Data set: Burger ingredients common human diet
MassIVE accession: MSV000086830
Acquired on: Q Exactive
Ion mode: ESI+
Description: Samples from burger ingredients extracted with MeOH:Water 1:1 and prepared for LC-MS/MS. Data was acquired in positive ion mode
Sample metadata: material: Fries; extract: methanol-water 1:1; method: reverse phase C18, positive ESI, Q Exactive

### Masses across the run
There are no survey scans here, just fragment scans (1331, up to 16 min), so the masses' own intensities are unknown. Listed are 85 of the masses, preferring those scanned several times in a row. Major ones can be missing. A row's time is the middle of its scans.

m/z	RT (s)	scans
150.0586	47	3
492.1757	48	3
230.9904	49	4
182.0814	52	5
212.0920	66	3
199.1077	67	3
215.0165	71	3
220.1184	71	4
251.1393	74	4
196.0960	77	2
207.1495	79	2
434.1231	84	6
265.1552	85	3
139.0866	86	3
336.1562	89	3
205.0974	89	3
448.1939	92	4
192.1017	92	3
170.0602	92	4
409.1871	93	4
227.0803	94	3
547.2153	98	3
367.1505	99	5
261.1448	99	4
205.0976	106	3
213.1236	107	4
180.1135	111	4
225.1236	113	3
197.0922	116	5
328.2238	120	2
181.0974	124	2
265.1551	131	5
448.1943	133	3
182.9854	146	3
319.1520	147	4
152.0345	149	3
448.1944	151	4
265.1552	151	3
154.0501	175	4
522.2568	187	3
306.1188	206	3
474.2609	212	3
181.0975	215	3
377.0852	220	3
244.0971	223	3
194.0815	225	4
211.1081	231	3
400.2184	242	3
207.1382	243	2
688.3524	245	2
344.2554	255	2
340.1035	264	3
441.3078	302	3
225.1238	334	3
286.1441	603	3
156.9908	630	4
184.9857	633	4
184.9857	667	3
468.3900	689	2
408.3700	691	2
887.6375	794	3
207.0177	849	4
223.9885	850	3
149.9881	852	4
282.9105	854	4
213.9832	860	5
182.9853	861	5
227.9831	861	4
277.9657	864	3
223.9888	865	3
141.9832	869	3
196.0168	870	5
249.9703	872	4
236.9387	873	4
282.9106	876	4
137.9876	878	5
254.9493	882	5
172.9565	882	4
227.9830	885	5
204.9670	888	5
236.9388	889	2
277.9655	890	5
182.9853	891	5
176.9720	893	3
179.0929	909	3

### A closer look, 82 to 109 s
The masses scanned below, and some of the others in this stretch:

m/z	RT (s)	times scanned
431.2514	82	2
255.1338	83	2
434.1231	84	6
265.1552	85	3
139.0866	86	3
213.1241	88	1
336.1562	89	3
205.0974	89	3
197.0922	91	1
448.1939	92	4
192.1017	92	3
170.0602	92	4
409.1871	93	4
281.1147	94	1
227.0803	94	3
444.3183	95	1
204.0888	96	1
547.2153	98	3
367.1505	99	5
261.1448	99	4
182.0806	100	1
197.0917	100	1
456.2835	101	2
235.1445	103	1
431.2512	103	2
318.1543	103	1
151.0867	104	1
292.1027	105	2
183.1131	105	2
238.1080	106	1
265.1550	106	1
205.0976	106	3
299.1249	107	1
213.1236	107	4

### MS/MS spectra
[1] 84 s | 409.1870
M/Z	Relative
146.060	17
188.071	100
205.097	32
The ion is C22H25N4O4+.
Annotated peaks:
  146.060: C9H8NO+
  188.071: C11H10NO2+
  205.097: C11H13N2O2+

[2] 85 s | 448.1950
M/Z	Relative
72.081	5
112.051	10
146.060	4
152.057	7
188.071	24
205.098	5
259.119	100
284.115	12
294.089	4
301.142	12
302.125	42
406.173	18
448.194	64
Ion C19H26N7O6+, likely [M+H]+ of C19H25N7O6; structure open.
Annotated peaks:
  72.081: C4H10N+
  112.051: C4H6N3O+
  146.060: C9H8NO+
  152.057: C5H6N5O+
  188.071: C11H10NO2+
  205.098: C11H13N2O2+
  259.119: C13H15N4O2+
  284.115: C14H14N5O2+
  301.142: C14H17N6O2+
  302.125: C14H16N5O3+
  406.173: C18H24N5O6+ loss of CH2N2
  448.194: C19H26N7O6+ precursor
Candidates for C19H25N7O6 [M+H]+, with the chance of each:
  NC1=NC2NCC(CNc3ccc(C(=O)NC(CCC(=O)O)C(=O)O)cc3)NC2C(=O)N1: 0.14
  NC1(CNc2ccc(C(=O)NC(CCC(=O)O)C(=O)O)cc2)NC(=O)C2=C(NCCN2)N1: 0.03
  not listed: 0.83

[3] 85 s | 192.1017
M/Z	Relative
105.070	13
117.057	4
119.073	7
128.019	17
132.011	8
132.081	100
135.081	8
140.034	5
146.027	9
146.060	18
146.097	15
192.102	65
The ion is C11H14NO2+.
Annotated peaks:
  105.070: C8H9+ loss of C3H5NO2
  132.081: C9H10N+ loss of C2H4O2
  135.081: C9H11O+ loss of C2H3NO
  146.060: C9H8NO+ loss of C2H6O
  146.097: C10H12N+ loss of CH2O2
  192.102: C11H14NO2+ precursor

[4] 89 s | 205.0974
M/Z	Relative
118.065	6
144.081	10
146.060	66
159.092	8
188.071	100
C11H12N2O2, seen as [M+H]+. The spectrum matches Tryptophan, NC(Cc1c[nH]c2ccccc12)C(=O)O (MSI level 2). The isomer O=C(O)CNCc1c[nH]c2ccccc12 fits about as well.
Annotated peaks:
  118.065: C8H8N+ loss of C3H5NO2
  144.081: C10H10N+ loss of CH3NO2
  146.060: C9H8NO+ loss of C2H5NO
  159.092: C10H11N2+ loss of CH2O2
  188.071: C11H10NO2+ loss of NH3

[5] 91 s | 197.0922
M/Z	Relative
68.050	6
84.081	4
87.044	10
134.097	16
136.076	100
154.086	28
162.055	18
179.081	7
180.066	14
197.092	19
Ion C9H13N2O3+, likely [M+H]+ of C9H12N2O3; structure open.
Annotated peaks:
  68.050: C4H6N+
  84.081: C5H10N+
  87.044: C4H7O2+
  136.076: C8H10NO+ loss of CH3NO2
  154.086: C8H12NO2+ loss of HNCO
  162.055: C9H8NO2+ loss of H2O + NH3
  179.081: C9H11N2O2+ loss of H2O
  180.066: C9H10NO3+ loss of NH3
  197.092: C9H13N2O3+ precursor
Candidates for C9H12N2O3 [M+H]+, with the chance of each:
  NC(=O)c1ccn(CCCC(=O)O)c1 (in silico): 0.10
  NC(=O)c1cccn1CCCC(=O)O (in silico): 0.04
  not listed: 0.86

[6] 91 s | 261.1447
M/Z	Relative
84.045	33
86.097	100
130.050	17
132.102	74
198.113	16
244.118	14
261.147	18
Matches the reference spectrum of gamma-Glutamylleucine. Formula C11H20N2O5, ion [M+H]+, structure CC(C)CC(NC(=O)CCC(N)C(=O)O)C(=O)O. Regioisomers cannot be ruled out by MS2.
Annotated peaks:
  84.045: C4H6NO+
  86.097: C5H12N+
  130.050: C5H8NO3+
  132.102: C6H14NO2+
  198.113: C10H16NO3+ loss of CH5NO2
  244.118: C11H18NO5+ loss of NH3
  261.147: C11H21N2O5+ precursor

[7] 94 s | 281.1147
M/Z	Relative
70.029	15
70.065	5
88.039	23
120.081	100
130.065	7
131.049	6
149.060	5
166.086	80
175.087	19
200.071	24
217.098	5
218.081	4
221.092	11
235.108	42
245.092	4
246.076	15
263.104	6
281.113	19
Neutral formula C13H16N2O5 ([M+H]+); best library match Asp-Phe, SMILES NC(CC(=O)O)C(=O)NC(Cc1ccccc1)C(=O)O.
Annotated peaks:
  70.029: C3H4NO+
  88.039: C3H6NO2+
  120.081: C8H10N+ phenylalanine immonium
  130.065: C9H8N+
  131.049: C9H7O+
  149.060: C9H9O2+ (piece *C(Cc1ccccc1)C(=O)O)
  166.086: C9H12NO2+ (piece *NC(Cc1ccccc1)C(=O)O)
  175.087: C10H11N2O+
  200.071: C12H10NO2+
  217.098: C12H13N2O2+ loss of CH2O2 + H2O
  218.081: C12H12NO3+ loss of CH5NO2
  221.092: C11H13N2O3+ (piece *C(N)C(=O)NC(Cc1ccccc1)C(=O)O)
  235.108: C12H15N2O3+ loss of CH2O2
  245.092: C13H13N2O3+ loss of 2 H2O
  246.076: C13H12NO4+ loss of H2O + NH3
  263.104: C13H15N2O4+ loss of H2O
  281.113: C13H17N2O5+ precursor

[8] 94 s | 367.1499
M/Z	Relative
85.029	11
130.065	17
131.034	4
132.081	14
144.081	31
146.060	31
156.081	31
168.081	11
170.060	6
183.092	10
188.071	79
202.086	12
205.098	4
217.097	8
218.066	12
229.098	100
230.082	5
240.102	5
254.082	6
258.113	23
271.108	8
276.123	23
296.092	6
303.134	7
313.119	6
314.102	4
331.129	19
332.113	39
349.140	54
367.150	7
Tentative: 1-beta-D-Glucopyranosyl-L-tryptophan (C17H22N2O7, [M+H]+), C(O)C1OC(n2cc(CC(N)C(=O)O)c3ccccc32)C(O)C(O)C1O, or a close isomer.
Annotated peaks:
  85.029: C4H5O2+
  130.065: C9H8N+
  132.081: C9H10N+
  144.081: C10H10N+
  146.060: C9H8NO+
  156.081: C11H10N+
  168.081: C12H10N+
  170.060: C11H8NO+
  183.092: C12H11N2+
  188.071: C11H10NO2+
  202.086: C12H12NO2+
  218.066: C8H12NO6+
  229.098: C13H13N2O2+
  230.082: C13H12NO3+
  240.102: C15H14NO2+
  258.113: C15H16NO3+
  276.123: C15H18NO4+ loss of C2H5NO3
  303.134: C16H19N2O4+ loss of CH2O2 + H2O
  314.102: C17H16NO5+ loss of 2 H2O + NH3
  332.113: C17H18NO6+ loss of H2O + NH3
  367.150: C17H23N2O7+ precursor

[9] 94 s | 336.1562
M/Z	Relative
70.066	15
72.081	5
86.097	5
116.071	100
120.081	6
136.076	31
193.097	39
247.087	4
[M+H]+ of C16H21N3O5; probably Gly-Tyr-Pro, NCC(=O)NC(Cc1ccc(O)cc1)C(=O)N1CCCC1C(=O)O or a near isomer.
Annotated peaks:
  70.066: C4H8N+
  72.081: C4H10N+
  86.097: C5H12N+
  116.071: C5H10NO2+
  120.081: C8H10N+
  136.076: C8H10NO+
  193.097: C10H13N2O2+
  247.087: C16H11N2O+

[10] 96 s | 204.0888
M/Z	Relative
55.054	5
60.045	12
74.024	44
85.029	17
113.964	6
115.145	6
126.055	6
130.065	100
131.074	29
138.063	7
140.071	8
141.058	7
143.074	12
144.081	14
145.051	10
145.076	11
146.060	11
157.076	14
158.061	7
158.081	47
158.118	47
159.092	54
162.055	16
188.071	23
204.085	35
Small ions: 159.092 C10H11N2+, 157.076 C10H9N2+, 145.076 C9H9N2+, 144.081 C10H10N+, 140.071 C7H10NO2+, 130.065 C9H8N+, 126.055 C6H8NO2+, 85.029 C4H5O2+, 74.024 C2H4NO2+, 60.045 C2H6NO+, 55.054 C4H7+. Possible markers: 159.092 (tryptophan immonium), 130.065 (indole methylene). Formula: undetermined. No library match.

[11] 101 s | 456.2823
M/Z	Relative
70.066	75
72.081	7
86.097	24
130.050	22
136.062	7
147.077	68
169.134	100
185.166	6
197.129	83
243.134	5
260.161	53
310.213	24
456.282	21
Ion C21H38N5O6+, likely [M+H]+ of C21H37N5O6; structure open.
Annotated peaks:
  70.066: C4H8N+
  72.081: C4H10N+
  86.097: C5H12N+
  130.050: C5H8NO3+
  136.062: C5H6N5+
  147.077: C5H11N2O3+
  169.134: C9H17N2O+
  197.129: C10H17N2O2+
  243.134: C11H19N2O4+
  260.161: C11H22N3O4+
  310.213: C16H28N3O3+
  456.282: C21H38N5O6+ precursor
Candidates for C21H37N5O6 [M+H]+, with the chance of each:
  CC(C)CC(NC(=O)C(NC(=O)C1CCCN1)C(C)C)C(=O)NC(CCC(N)=O)C(=O)O (in silico): 0.14
  CCC(C)C(NC(=O)C(NC(=O)C1CCCN1)C(C)C)C(=O)NC(CCC(N)=O)C(=O)O (in silico): 0.07
  not listed: 0.79

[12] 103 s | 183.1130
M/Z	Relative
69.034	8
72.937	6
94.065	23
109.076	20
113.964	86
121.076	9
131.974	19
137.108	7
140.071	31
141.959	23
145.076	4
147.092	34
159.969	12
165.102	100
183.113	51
The ion is C9H15N2O2+. May be an in-source fragment.
Annotated peaks:
  69.034: C4H5O+
  94.065: C6H8N+ loss of C3H7NO2
  109.076: C6H9N2+ loss of C3H6O2
  121.076: C7H9N2+ loss of C2H6O2
  137.108: C8H13N2+ loss of CH2O2
  140.071: C7H10NO2+ loss of C2H5N
  147.092: C9H11N2+ loss of 2 H2O
  165.102: C9H13N2O+ loss of H2O
  183.113: C9H15N2O2+ precursor

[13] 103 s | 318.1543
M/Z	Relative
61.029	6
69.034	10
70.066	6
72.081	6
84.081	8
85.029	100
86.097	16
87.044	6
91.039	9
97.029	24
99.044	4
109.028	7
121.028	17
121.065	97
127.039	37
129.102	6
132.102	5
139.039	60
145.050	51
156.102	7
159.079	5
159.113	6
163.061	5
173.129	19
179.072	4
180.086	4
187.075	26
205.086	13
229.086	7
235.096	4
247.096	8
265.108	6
Ion C14H24NO7+, likely [M+NH4]+ of C14H20O7; structure open.
Annotated peaks:
  61.029: C2H5O2+
  69.034: C4H5O+
  85.029: C4H5O2+
  87.044: C4H7O2+
  91.039: C3H7O3+
  97.029: C5H5O2+
  99.044: C5H7O2+
  109.028: C6H5O2+
  121.028: C7H5O2+
  121.065: C8H9O+
  127.039: C6H7O3+
  139.039: C7H7O3+
  145.050: C6H9O4+
  156.102: C8H14NO2+
  163.061: C6H11O5+
  180.086: C6H14NO5+
  187.075: C12H11O2+
  205.086: C12H13O3+
  229.086: C14H13O3+
  235.096: C13H15O4+
  247.096: C14H15O4+
  265.108: C14H17O5+ loss of 2 H2O + NH3
Candidates for C14H20O7 [M+NH4]+, with the chance of each:
  Salidroside, OCC1OC(OCCc2ccc(O)cc2)C(O)C(O)C1O: 0.18
  OCCc1ccc(OC2OC(CO)C(O)C(O)C2O)cc1: 0.13
  not listed: 0.69

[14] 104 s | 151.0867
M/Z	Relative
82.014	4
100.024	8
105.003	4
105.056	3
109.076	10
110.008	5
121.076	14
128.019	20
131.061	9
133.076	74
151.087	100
The ion is C8H11N2O+.
Annotated peaks:
  109.076: C6H9N2+ loss of C2H2O
  121.076: C7H9N2+ loss of CH2O
  133.076: C8H9N2+ loss of H2O
  151.087: C8H11N2O+ precursor
Candidates, with the chance of each:
  Cc1nccnc1C=CCO as [M+H]+ (in silico): 0.11
  2-[5-(2-hydroxyethyl)pyrazin-2-yl]ethanol, OCCc1cnc(CCO)cn1 as [M+H-H2O]+: 0.07
  3-(4-methylpyrimidin-2-yl)prop-2-en-1-ol, Cc1ccnc(C=CCO)n1 as [M+H]+: 0.04
  not listed: 0.78

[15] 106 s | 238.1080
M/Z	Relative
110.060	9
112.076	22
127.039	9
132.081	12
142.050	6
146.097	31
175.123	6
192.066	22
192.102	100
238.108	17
Level 3: C12H15NO4 | [M+H]+ | CC(NC(Cc1ccccc1)C(=O)O)C(=O)O or isomer.
Annotated peaks:
  146.097: C10H12N+ loss of C2H4O4
  192.066: C10H10NO3+ loss of C2H6O
  192.102: C11H14NO2+ loss of CH2O2
  238.108: C12H16NO4+ precursor

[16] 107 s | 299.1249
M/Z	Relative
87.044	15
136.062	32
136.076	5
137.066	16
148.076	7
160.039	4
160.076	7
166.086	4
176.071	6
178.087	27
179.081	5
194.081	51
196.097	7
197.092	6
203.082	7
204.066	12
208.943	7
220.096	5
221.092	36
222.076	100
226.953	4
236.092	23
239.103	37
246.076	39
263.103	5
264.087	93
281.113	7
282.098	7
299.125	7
The ion is C13H19N2O6+.
Annotated peaks:
  87.044: C4H7O2+
  136.076: C8H10NO+
  148.076: C9H10NO+
  160.039: C9H6NO2+
  160.076: C10H10NO+
  166.086: C9H12NO2+
  176.071: C10H10NO2+
  178.087: C10H12NO2+
  179.081: C9H11N2O2+
  194.081: C10H12NO3+
  196.097: C10H14NO3+
  197.092: C9H13N2O3+
  203.082: C11H11N2O2+
  204.066: C11H10NO3+
  220.096: C12H14NO3+ loss of CH5NO3
  221.092: C11H13N2O3+ loss of C2H6O3
  222.076: C11H12NO4+ loss of C2H7NO2
  236.092: C12H14NO4+ loss of CH5NO2
  239.103: C11H15N2O4+ loss of C2H4O2
  246.076: C13H12NO4+ loss of 2 H2O + NH3
  263.103: C13H15N2O4+ loss of 2 H2O
  264.087: C13H14NO5+ loss of H2O + NH3
  281.113: C13H17N2O5+ loss of H2O
  282.098: C13H16NO6+ loss of NH3
  299.125: C13H19N2O6+ precursor

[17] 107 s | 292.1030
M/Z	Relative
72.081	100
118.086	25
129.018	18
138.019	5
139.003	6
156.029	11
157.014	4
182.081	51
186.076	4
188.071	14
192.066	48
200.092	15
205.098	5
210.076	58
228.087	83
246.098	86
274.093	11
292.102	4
The ion is C11H18NO8+.
Annotated peaks:
  72.081: C4H10N+
  118.086: C5H12NO2+
  129.018: C5H5O4+
  138.019: C6H4NO3+
  156.029: C6H6NO4+
  157.014: C6H5O5+
  182.081: C9H12NO3+
  186.076: C8H12NO4+
  192.066: C10H10NO3+
  200.092: C9H14NO4+ loss of C2H4O4
  210.076: C10H12NO4+
  228.087: C10H14NO5+ loss of CH2O2 + H2O
  246.098: C10H16NO6+ loss of CH2O2
  274.093: C11H16NO7+ loss of H2O
  292.102: C11H18NO8+ precursor

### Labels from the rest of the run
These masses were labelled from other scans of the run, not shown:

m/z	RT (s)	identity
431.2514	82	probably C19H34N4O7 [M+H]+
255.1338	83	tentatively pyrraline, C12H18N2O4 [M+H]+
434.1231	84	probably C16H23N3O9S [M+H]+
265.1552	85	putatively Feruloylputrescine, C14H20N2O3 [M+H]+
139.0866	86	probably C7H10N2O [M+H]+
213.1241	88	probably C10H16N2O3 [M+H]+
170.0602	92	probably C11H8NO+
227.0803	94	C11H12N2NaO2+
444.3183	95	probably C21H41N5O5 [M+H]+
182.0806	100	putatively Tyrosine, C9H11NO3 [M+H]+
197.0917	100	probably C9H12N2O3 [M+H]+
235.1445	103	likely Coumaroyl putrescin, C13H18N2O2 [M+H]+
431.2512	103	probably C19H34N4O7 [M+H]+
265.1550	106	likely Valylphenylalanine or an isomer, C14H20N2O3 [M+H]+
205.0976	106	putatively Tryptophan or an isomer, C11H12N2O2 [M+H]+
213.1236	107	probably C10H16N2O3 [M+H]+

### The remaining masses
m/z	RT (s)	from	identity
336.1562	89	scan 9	likely Gly-Tyr-Pro or an isomer, C16H21N3O5 [M+H]+
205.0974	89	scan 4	putatively Tryptophan or an isomer, C11H12N2O2 [M+H]+
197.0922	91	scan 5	probably C9H12N2O3 [M+H]+
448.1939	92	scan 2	probably C19H25N7O6 [M+H]+
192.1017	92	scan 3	C11H14NO2+
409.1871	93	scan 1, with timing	probably [2M+H]+ of the molecule that gives 205.0974 (putatively Tryptophan or an isomer)
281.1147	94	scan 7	putatively Asp-Phe, C13H16N2O5 [M+H]+
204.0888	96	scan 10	no label
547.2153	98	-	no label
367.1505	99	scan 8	tentatively 1-beta-D-Glucopyranosyl-L-tryptophan or an isomer, C17H22N2O7 [M+H]+
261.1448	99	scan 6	putatively gamma-Glutamylleucine or an isomer, C11H20N2O5 [M+H]+
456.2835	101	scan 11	probably C21H37N5O6 [M+H]+
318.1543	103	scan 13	probably C14H20O7 [M+NH4]+
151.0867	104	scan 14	C8H11N2O+
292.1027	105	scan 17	C11H18NO8+
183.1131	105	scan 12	C9H15N2O2+
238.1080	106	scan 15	tentatively CC(NC(Cc1ccccc1)C(=O)O)C(=O)O or an isomer, C12H15NO4 [M+H]+
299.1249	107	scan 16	C13H19N2O6+

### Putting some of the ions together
- At 89 s, 2 masses probably come from one molecule, putatively Tryptophan or an isomer (C11H12N2O2): 205.0974 [M+H]+ and 409.1871 [2M+H]+.